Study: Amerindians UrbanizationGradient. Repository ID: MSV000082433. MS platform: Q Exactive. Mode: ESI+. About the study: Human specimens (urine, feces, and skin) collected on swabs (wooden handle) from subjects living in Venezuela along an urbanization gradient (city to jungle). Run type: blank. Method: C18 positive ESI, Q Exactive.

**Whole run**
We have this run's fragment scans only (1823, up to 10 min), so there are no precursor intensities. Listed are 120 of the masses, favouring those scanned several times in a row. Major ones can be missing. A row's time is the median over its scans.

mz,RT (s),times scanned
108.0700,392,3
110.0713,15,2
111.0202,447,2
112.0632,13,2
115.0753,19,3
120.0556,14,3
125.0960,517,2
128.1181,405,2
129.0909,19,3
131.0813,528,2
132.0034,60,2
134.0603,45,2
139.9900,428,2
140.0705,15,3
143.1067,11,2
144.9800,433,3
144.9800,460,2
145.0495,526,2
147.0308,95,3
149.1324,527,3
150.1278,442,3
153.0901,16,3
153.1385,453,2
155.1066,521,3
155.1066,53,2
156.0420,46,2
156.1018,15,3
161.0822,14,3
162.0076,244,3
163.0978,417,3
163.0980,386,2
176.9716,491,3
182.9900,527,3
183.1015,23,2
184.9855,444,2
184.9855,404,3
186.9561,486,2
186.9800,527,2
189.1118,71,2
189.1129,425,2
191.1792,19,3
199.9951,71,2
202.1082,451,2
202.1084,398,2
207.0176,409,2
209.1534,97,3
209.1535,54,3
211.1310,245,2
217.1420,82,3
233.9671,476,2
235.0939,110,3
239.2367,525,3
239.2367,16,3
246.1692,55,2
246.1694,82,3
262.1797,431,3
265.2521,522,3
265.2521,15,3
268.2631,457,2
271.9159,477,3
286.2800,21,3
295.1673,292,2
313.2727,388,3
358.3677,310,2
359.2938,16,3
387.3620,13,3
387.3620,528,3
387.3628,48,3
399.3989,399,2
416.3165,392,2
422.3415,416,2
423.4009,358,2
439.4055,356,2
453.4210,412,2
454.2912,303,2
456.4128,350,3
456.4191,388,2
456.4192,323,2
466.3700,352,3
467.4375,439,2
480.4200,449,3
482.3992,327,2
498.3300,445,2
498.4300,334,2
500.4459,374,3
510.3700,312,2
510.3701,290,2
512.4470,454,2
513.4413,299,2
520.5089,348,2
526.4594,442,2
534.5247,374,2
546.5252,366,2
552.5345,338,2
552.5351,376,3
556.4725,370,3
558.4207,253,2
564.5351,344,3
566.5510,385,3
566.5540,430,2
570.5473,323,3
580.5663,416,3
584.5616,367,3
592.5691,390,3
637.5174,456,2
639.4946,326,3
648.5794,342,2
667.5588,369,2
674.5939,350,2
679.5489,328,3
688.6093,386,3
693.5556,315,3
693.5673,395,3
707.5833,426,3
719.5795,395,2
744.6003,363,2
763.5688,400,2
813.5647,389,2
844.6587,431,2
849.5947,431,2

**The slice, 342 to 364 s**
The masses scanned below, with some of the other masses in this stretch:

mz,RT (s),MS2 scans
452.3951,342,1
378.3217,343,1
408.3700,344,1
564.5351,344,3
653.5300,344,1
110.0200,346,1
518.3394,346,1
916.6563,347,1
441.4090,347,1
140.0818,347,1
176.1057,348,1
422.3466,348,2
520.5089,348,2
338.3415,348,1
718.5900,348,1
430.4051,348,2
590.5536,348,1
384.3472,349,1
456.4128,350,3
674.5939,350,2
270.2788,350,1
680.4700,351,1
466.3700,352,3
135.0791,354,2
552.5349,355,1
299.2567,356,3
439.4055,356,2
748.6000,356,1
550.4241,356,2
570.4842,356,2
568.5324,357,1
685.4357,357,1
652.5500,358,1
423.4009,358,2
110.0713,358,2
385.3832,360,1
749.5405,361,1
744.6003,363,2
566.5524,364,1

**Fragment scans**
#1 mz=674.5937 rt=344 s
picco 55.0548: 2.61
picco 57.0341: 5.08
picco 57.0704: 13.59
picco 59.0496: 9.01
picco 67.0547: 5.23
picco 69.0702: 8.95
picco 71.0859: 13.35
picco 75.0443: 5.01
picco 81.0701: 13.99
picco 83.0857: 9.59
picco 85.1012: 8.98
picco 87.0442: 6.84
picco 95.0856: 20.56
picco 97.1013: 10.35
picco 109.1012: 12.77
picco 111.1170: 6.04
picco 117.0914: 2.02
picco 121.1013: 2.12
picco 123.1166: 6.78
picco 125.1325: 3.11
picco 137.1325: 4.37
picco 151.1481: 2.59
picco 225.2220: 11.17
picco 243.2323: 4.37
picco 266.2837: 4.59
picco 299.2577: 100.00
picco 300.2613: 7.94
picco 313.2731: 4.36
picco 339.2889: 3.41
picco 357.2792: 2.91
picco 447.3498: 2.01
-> Ion formula probably C39H80NO7+.
Annotated peaks: 313.2731 C19H37O3+ | 299.2577 C18H35O3+ | 266.2837 C18H36N+ | 243.2323 C15H31O2+ | 225.2220 C15H29O+ | 137.1325 C10H17+ | 123.1166 C9H15+ | 111.1170 C8H15+ | 109.1012 C8H13+ | 97.1013 C7H13+ | 95.0856 C7H11+ | 87.0442 C4H7O2+ | 85.1012 C6H13+ | 83.0857 C6H11+ | 81.0701 C6H9+ | 75.0443 C3H7O2+ | 71.0859 C5H11+ | 69.0702 C5H9+ | 67.0547 C5H7+ | 59.0496 C3H7O+ | 57.0704 C4H9+ | 57.0341 C3H5O+

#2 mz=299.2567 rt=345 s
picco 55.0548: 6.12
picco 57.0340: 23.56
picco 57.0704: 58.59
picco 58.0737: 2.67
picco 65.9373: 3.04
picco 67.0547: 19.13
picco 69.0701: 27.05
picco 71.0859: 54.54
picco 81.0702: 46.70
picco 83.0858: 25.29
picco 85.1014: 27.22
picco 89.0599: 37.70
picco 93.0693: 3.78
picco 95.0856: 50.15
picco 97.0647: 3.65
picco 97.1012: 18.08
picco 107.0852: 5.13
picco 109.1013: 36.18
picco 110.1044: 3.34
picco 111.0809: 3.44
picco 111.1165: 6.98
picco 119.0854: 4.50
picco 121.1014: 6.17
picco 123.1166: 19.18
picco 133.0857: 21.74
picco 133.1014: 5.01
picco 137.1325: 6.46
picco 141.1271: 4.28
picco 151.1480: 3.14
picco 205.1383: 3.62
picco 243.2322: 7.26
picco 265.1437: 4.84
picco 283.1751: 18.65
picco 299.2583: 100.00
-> Likely the lipid MG 15:0 (C18H36O4, [M+H-H2O]+). Confidence 0.80.
Annotated peaks: 299.2583 precursor | 243.2322 C15H31O2+ (loss of C3H4O) | 151.1480 C11H19+ (loss of C7H16O3) | 141.1271 C9H17O+ (loss of C9H18O2) | 137.1325 C10H17+ (loss of C8H18O3) | 133.1014 C10H13+ | 123.1166 C9H15+ (loss of C9H20O3) | 121.1014 C9H13+ | 119.0854 C9H11+ | 111.1165 C8H15+ (loss of C10H20O3) | 111.0809 C7H11O+ (loss of C11H24O2) | 109.1013 C8H13+ (loss of C10H22O3) | 107.0852 C8H11+ | 97.1012 C7H13+ | 97.0647 C6H9O+ | 95.0856 C7H11+ | 93.0693 C7H9+ | 85.1014 C6H13+ | 83.0858 C6H11+ | 81.0702 C6H9+ | 71.0859 C5H11+ | 69.0701 C5H9+ | 67.0547 C5H7+ | 57.0704 C4H9+ | 57.0340 C3H5O+ | 55.0548 C4H7+

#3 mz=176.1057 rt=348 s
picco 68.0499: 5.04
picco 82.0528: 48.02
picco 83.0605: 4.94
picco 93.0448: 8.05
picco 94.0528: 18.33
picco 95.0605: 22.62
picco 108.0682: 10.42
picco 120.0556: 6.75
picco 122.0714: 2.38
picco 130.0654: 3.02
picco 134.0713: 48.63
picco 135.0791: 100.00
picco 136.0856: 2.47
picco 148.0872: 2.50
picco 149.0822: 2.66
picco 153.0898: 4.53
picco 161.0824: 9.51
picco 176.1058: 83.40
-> Low-mass fragments fit 68.0499 C4H6N+.

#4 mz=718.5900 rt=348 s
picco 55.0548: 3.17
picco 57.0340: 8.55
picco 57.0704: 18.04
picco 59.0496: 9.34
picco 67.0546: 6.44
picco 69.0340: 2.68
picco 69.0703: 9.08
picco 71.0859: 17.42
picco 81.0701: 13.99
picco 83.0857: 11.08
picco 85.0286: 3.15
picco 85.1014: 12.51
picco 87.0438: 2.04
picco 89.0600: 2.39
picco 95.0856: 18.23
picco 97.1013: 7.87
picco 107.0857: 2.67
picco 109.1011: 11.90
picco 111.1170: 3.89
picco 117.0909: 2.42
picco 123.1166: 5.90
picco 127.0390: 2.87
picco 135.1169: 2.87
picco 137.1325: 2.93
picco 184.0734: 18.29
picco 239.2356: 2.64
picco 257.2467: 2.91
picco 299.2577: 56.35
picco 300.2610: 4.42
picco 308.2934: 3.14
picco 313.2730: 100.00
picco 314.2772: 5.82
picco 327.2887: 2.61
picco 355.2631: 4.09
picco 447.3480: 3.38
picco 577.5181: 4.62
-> Low-mass fragments fit 123.1166 C9H15+, 109.1011 C8H13+, 97.1013 C7H13+, 95.0856 C7H11+, 85.1014 C6H13+, 83.0857 C6H11+, 81.0701 C6H9+, 71.0859 C5H11+, 69.0703 C5H9+, 67.0546 C5H7+, 59.0496 C3H7O+, 57.0704 C4H9+, 57.0340 C3H5O+.

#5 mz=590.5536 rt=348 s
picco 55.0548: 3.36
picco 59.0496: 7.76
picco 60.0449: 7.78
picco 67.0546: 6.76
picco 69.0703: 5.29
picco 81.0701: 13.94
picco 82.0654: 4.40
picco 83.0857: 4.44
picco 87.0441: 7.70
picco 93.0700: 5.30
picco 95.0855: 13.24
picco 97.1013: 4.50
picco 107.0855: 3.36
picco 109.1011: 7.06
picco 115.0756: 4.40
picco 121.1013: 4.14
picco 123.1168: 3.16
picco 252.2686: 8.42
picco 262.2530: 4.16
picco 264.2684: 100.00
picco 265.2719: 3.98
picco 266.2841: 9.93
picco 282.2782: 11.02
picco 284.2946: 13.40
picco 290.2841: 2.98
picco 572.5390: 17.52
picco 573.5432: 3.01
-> Tentatively the lipid Cer 38:3;O2 (C38H71NO3, [M+H]+). Confidence 0.63.
Annotated peaks: 572.5390 C38H70NO2+ (loss of H2O) | 284.2946 C18H38NO+ | 282.2782 C18H36NO+ | 266.2841 C18H36N+ | 264.2684 C18H34N+ | 262.2530 C18H32N+ | 252.2686 C17H34N+ | 121.1013 C9H13+ | 115.0756 C6H11O2+ | 109.1011 C8H13+ | 97.1013 C7H13+ | 95.0855 C7H11+ | 93.0700 C7H9+ | 87.0441 C4H7O2+ | 83.0857 C6H11+ | 82.0654 C5H8N+ | 81.0701 C6H9+ | 69.0703 C5H9+ | 67.0546 C5H7+ | 60.0449 C2H6NO+ | 59.0496 C3H7O+

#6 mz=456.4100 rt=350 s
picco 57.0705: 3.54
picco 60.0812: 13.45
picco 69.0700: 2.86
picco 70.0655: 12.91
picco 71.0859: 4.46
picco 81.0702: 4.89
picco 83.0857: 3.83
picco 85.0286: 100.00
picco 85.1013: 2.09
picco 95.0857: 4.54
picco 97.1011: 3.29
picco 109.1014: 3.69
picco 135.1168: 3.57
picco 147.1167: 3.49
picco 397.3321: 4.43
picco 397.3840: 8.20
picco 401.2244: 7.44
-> Low-mass fragments fit 85.0286 C4H5O2+, 70.0655 C4H8N+, 60.0812 C3H10N+. Possible markers: 85.0286 (the acylcarnitine marker).

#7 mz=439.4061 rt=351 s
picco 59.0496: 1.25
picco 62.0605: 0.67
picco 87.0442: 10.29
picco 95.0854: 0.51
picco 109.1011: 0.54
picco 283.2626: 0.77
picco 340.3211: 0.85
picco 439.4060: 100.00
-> Low-mass fragments fit 109.1011 C8H13+, 87.0442 C4H7O2+, 62.0605 C2H8NO+, 59.0496 C3H7O+.

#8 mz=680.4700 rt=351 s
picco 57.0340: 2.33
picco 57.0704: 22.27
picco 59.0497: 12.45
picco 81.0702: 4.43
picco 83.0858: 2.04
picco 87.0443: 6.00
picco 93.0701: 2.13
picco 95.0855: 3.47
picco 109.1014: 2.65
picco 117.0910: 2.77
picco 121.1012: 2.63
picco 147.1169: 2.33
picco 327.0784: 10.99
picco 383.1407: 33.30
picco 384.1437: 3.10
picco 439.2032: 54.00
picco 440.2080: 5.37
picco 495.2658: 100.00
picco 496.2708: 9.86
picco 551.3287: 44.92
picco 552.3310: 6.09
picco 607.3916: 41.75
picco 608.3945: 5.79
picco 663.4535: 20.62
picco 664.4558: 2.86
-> Ion formula probably C38H66NO9+. This scan alone may not settle the call. Much of the strong signal is not assigned to this ion.

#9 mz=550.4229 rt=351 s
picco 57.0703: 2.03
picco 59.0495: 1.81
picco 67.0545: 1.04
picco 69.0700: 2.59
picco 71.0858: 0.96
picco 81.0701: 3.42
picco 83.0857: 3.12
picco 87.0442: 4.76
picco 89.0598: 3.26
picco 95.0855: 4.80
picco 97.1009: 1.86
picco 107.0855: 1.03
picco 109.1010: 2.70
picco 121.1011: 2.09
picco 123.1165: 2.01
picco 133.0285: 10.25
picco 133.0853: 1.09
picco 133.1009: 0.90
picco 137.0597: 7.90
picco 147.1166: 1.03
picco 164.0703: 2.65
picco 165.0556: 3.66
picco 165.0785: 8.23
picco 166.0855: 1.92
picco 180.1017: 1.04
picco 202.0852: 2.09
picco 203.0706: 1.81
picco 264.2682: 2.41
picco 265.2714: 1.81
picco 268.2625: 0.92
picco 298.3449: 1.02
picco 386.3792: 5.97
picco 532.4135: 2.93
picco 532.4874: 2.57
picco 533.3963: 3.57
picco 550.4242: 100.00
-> C36H56NO3+; most likely C36H55NO3 as [M+H]+. No structure assigned. Confidence 0.94. Class: Steroids and steroid derivatives.
Annotated peaks: 550.4242 precursor | 533.3963 C36H53O3+ (loss of NH3) | 532.4135 C36H54NO2+ (loss of H2O) | 386.3792 C27H48N+ (loss of C9H8O3) | 268.2625 C17H34NO+ | 264.2682 C18H34N+ | 203.0706 C12H11O3+ | 202.0852 C12H12NO2+ | 180.1017 C10H14NO2+ | 166.0855 C9H12NO2+ | 165.0785 C9H11NO2+• | 165.0556 C9H9O3+ | 164.0703 C9H10NO2+ | 147.1166 C11H15+ | 137.0597 C8H9O2+ | 133.1009 C10H13+ | 133.0285 C8H5O2+ | 123.1165 C9H15+ | 121.1011 C9H13+ | 109.1010 C8H13+ | 107.0855 C8H11+ | 97.1009 C7H13+ | 95.0855 C7H11+ | 87.0442 C4H7O2+ | 83.0857 C6H11+ | 81.0701 C6H9+ | 71.0858 C5H11+ | 69.0700 C5H9+ | 67.0545 C5H7+ | 59.0495 C3H7O+ | 57.0703 C4H9+

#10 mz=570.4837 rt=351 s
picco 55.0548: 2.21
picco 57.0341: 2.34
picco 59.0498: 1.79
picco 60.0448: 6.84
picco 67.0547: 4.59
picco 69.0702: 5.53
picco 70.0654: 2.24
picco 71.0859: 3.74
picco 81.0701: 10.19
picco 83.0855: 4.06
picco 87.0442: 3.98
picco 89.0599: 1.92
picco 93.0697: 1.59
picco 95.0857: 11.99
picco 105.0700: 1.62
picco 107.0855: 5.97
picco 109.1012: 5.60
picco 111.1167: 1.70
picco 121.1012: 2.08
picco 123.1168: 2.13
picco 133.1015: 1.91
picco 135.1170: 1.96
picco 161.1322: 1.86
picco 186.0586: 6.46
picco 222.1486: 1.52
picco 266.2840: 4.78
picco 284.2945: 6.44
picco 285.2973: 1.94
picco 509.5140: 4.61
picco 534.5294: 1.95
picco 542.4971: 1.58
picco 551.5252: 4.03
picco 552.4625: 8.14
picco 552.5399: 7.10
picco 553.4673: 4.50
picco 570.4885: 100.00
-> Low-mass fragments fit 161.1322 C12H17+, 135.1170 C10H15+, 133.1015 C10H13+, 123.1168 C9H15+, 121.1012 C9H13+, 111.1167 C8H15+, 109.1012 C8H13+, 107.0855 C8H11+, 105.0700 C8H9+, 95.0857 C7H11+, 93.0697 C7H9+, 89.0599 C4H9O2+, 87.0442 C4H7O2+, 83.0855 C6H11+, 81.0701 C6H9+, 71.0859 C5H11+, 70.0654 C4H8N+, 69.0702 C5H9+, 67.0547 C5H7+, 60.0448 C2H6NO+, 59.0498 C3H7O+, 57.0341 C3H5O+, 55.0548 C4H7+. Possible markers: 89.0599 (polyethylene glycol unit), 70.0654 (proline immonium).

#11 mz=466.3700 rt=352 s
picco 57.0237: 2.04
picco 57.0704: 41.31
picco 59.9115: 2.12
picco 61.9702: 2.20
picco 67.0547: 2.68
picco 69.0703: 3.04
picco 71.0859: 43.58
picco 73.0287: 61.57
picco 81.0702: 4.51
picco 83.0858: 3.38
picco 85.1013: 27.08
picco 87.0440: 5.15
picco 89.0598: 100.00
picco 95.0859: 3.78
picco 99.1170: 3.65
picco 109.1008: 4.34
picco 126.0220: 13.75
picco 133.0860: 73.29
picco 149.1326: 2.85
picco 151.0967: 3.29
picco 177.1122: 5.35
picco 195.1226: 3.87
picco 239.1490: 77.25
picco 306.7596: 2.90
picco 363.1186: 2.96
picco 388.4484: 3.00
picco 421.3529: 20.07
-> Ion formula probably C24H52NO7+. This scan alone may not settle the call. Confidence 0.68.
Annotated peaks: 421.3529 C23H49O6+ (loss of CH3NO) | 239.1490 C10H23O6+ | 109.1008 C8H13+ | 87.0440 C4H7O2+ | 85.1013 C6H13+ | 81.0702 C6H9+ | 73.0287 C3H5O2+ | 71.0859 C5H11+ | 57.0704 C4H9+
Possible structures for C24H48O7 [M+NH4]+ (probability): CCCCCCCCCCCCCC(=O)OCCOCCOCCOCCOCCO, p=0.04 | CCCCCCCCCCCCCOCCOCCOCCOCCOCCOC=O (in silico), p=0.04 | CCCCCCCCCCCCOCCOCCOCCOCCOCCOC(C)=O, p=0.03 | none of these, p=0.89

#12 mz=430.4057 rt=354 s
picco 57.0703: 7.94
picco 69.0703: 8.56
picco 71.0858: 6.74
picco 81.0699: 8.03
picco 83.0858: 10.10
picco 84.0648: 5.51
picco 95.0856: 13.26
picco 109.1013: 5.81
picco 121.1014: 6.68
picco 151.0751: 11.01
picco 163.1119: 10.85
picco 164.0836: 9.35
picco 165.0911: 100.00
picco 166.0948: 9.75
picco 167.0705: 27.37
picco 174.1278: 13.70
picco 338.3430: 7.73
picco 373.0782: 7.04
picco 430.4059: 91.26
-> Low-mass fragments fit 174.1278 C12H16N+, 121.1014 C9H13+, 109.1013 C8H13+, 95.0856 C7H11+, 83.0858 C6H11+, 81.0699 C6H9+, 71.0858 C5H11+, 69.0703 C5H9+, 57.0703 C4H9+.

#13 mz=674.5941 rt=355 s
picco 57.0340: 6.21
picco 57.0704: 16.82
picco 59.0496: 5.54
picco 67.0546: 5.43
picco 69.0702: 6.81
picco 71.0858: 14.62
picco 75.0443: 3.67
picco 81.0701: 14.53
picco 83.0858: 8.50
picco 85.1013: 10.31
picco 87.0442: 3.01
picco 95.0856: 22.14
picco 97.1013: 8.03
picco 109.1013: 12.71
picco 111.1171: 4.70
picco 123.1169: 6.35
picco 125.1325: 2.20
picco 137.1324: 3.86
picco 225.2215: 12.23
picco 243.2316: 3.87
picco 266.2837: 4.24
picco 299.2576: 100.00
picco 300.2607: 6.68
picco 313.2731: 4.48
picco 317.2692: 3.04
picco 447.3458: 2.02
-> Ion formula probably C39H80NO7+.
Annotated peaks: 313.2731 C19H37O3+ | 299.2576 C18H35O3+ | 266.2837 C18H36N+ | 225.2215 C15H29O+ | 123.1169 C9H15+ | 111.1171 C8H15+ | 109.1013 C8H13+ | 97.1013 C7H13+ | 95.0856 C7H11+ | 85.1013 C6H13+ | 83.0858 C6H11+ | 81.0701 C6H9+ | 71.0858 C5H11+ | 69.0702 C5H9+ | 67.0546 C5H7+ | 59.0496 C3H7O+ | 57.0704 C4H9+ | 57.0340 C3H5O+

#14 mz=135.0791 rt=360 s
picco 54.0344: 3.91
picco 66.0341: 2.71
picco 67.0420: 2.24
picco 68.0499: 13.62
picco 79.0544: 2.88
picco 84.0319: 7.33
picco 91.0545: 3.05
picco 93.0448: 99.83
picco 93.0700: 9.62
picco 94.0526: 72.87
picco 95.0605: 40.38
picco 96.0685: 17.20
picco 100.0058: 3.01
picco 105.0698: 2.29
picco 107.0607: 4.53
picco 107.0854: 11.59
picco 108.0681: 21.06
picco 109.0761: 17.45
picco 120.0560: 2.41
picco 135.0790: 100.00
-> Mass differences fit HCN to 108.0681, CO to 107.0854. Low-mass fragments fit 107.0854 C8H11+, 95.0605 C5H7N2+, 93.0700 C7H9+, 93.0448 C5H5N2+, 68.0499 C4H6N+.

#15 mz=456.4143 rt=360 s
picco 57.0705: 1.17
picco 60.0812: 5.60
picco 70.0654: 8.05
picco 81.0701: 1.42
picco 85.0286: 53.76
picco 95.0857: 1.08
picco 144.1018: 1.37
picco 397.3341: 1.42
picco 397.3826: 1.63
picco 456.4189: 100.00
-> Low-mass fragments fit 85.0286 C4H5O2+, 70.0654 C4H8N+, 60.0812 C3H10N+. Possible markers: 85.0286 (the acylcarnitine marker). Ranked ion formulas (unconfirmed): C26H54N3O3+ 0.10.

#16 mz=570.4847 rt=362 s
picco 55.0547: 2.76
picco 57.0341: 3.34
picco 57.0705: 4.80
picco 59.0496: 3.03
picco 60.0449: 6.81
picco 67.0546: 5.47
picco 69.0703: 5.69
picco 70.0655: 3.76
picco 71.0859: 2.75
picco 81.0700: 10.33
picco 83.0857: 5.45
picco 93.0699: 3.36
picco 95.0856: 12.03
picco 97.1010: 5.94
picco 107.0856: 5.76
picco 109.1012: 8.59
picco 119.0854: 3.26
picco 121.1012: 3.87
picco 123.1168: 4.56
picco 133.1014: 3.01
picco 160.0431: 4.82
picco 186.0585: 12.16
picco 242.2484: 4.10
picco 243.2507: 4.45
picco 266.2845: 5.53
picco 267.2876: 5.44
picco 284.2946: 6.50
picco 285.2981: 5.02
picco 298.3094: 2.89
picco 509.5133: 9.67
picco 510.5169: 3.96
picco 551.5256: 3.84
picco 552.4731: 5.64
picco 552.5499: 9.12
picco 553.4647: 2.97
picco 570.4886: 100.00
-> Mass differences fit H2O to 552.4731. Low-mass fragments fit 133.1014 C10H13+, 123.1168 C9H15+, 121.1012 C9H13+, 119.0854 C9H11+, 109.1012 C8H13+, 107.0856 C8H11+, 97.1010 C7H13+, 95.0856 C7H11+, 93.0699 C7H9+, 83.0857 C6H11+, 81.0700 C6H9+, 71.0859 C5H11+, 70.0655 C4H8N+, 69.0703 C5H9+, 67.0546 C5H7+, 60.0449 C2H6NO+, 59.0496 C3H7O+, 57.0705 C4H9+, 57.0341 C3H5O+, 55.0547 C4H7+. Possible markers: 70.0655 (proline immonium).

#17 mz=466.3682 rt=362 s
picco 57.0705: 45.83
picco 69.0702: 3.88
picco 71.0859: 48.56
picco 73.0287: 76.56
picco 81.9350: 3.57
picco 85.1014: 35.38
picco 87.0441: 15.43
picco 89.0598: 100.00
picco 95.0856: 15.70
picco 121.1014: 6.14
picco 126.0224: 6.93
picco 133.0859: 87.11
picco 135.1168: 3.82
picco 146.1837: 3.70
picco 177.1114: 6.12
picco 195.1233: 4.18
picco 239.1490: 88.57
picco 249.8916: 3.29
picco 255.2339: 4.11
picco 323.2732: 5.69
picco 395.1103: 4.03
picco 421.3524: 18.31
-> Low-mass fragments fit 121.1014 C9H13+, 95.0856 C7H11+, 89.0598 C4H9O2+, 87.0441 C4H7O2+, 85.1014 C6H13+, 73.0287 C3H5O2+, 71.0859 C5H11+, 57.0705 C4H9+. Possible markers: 89.0598 (polyethylene glycol unit).

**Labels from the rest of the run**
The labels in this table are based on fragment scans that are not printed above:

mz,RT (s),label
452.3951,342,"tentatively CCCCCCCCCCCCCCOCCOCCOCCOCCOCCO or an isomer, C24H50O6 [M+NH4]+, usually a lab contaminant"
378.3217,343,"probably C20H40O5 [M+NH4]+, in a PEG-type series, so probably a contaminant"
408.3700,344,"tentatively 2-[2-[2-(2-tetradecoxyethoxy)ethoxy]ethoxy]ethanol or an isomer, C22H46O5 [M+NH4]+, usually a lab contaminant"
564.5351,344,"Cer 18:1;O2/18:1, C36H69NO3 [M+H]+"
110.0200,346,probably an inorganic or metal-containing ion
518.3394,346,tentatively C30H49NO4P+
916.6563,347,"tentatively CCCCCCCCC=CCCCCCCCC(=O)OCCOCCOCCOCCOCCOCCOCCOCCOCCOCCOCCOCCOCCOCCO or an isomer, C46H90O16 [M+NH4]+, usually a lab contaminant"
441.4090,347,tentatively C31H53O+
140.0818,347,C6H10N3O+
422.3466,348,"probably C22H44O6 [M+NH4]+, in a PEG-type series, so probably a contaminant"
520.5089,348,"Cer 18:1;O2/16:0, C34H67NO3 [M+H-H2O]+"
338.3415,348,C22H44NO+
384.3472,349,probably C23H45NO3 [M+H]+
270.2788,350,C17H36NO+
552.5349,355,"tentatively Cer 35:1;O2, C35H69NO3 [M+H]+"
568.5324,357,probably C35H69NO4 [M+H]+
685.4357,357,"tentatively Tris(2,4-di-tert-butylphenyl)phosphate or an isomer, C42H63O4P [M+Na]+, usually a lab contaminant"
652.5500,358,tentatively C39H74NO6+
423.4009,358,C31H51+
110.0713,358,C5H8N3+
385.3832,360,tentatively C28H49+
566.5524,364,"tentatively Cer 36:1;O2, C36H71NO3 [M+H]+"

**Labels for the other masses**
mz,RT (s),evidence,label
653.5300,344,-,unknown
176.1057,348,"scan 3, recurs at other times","unknown (perhaps background, or a peak's tail)"
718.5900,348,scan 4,unknown
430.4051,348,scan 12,unknown
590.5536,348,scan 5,"tentatively Cer 38:3;O2, C38H71NO3 [M+H]+"
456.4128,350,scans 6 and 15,unknown
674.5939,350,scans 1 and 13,tentatively C39H80NO7+
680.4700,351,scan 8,tentatively C38H66NO9+ (the spectrum may be mixed)
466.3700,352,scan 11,"tentatively C24H52NO7+, in a PEG-type series, so probably a contaminant"
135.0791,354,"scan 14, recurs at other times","unknown (perhaps background, or a peak's tail)"
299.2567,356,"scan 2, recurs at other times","likely MG 15:0, C18H36O4 [M+H-H2O]+ (perhaps background, or a peak's tail)"
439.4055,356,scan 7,unknown
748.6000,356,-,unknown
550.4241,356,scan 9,probably C36H55NO3 [M+H]+
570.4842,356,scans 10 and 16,unknown
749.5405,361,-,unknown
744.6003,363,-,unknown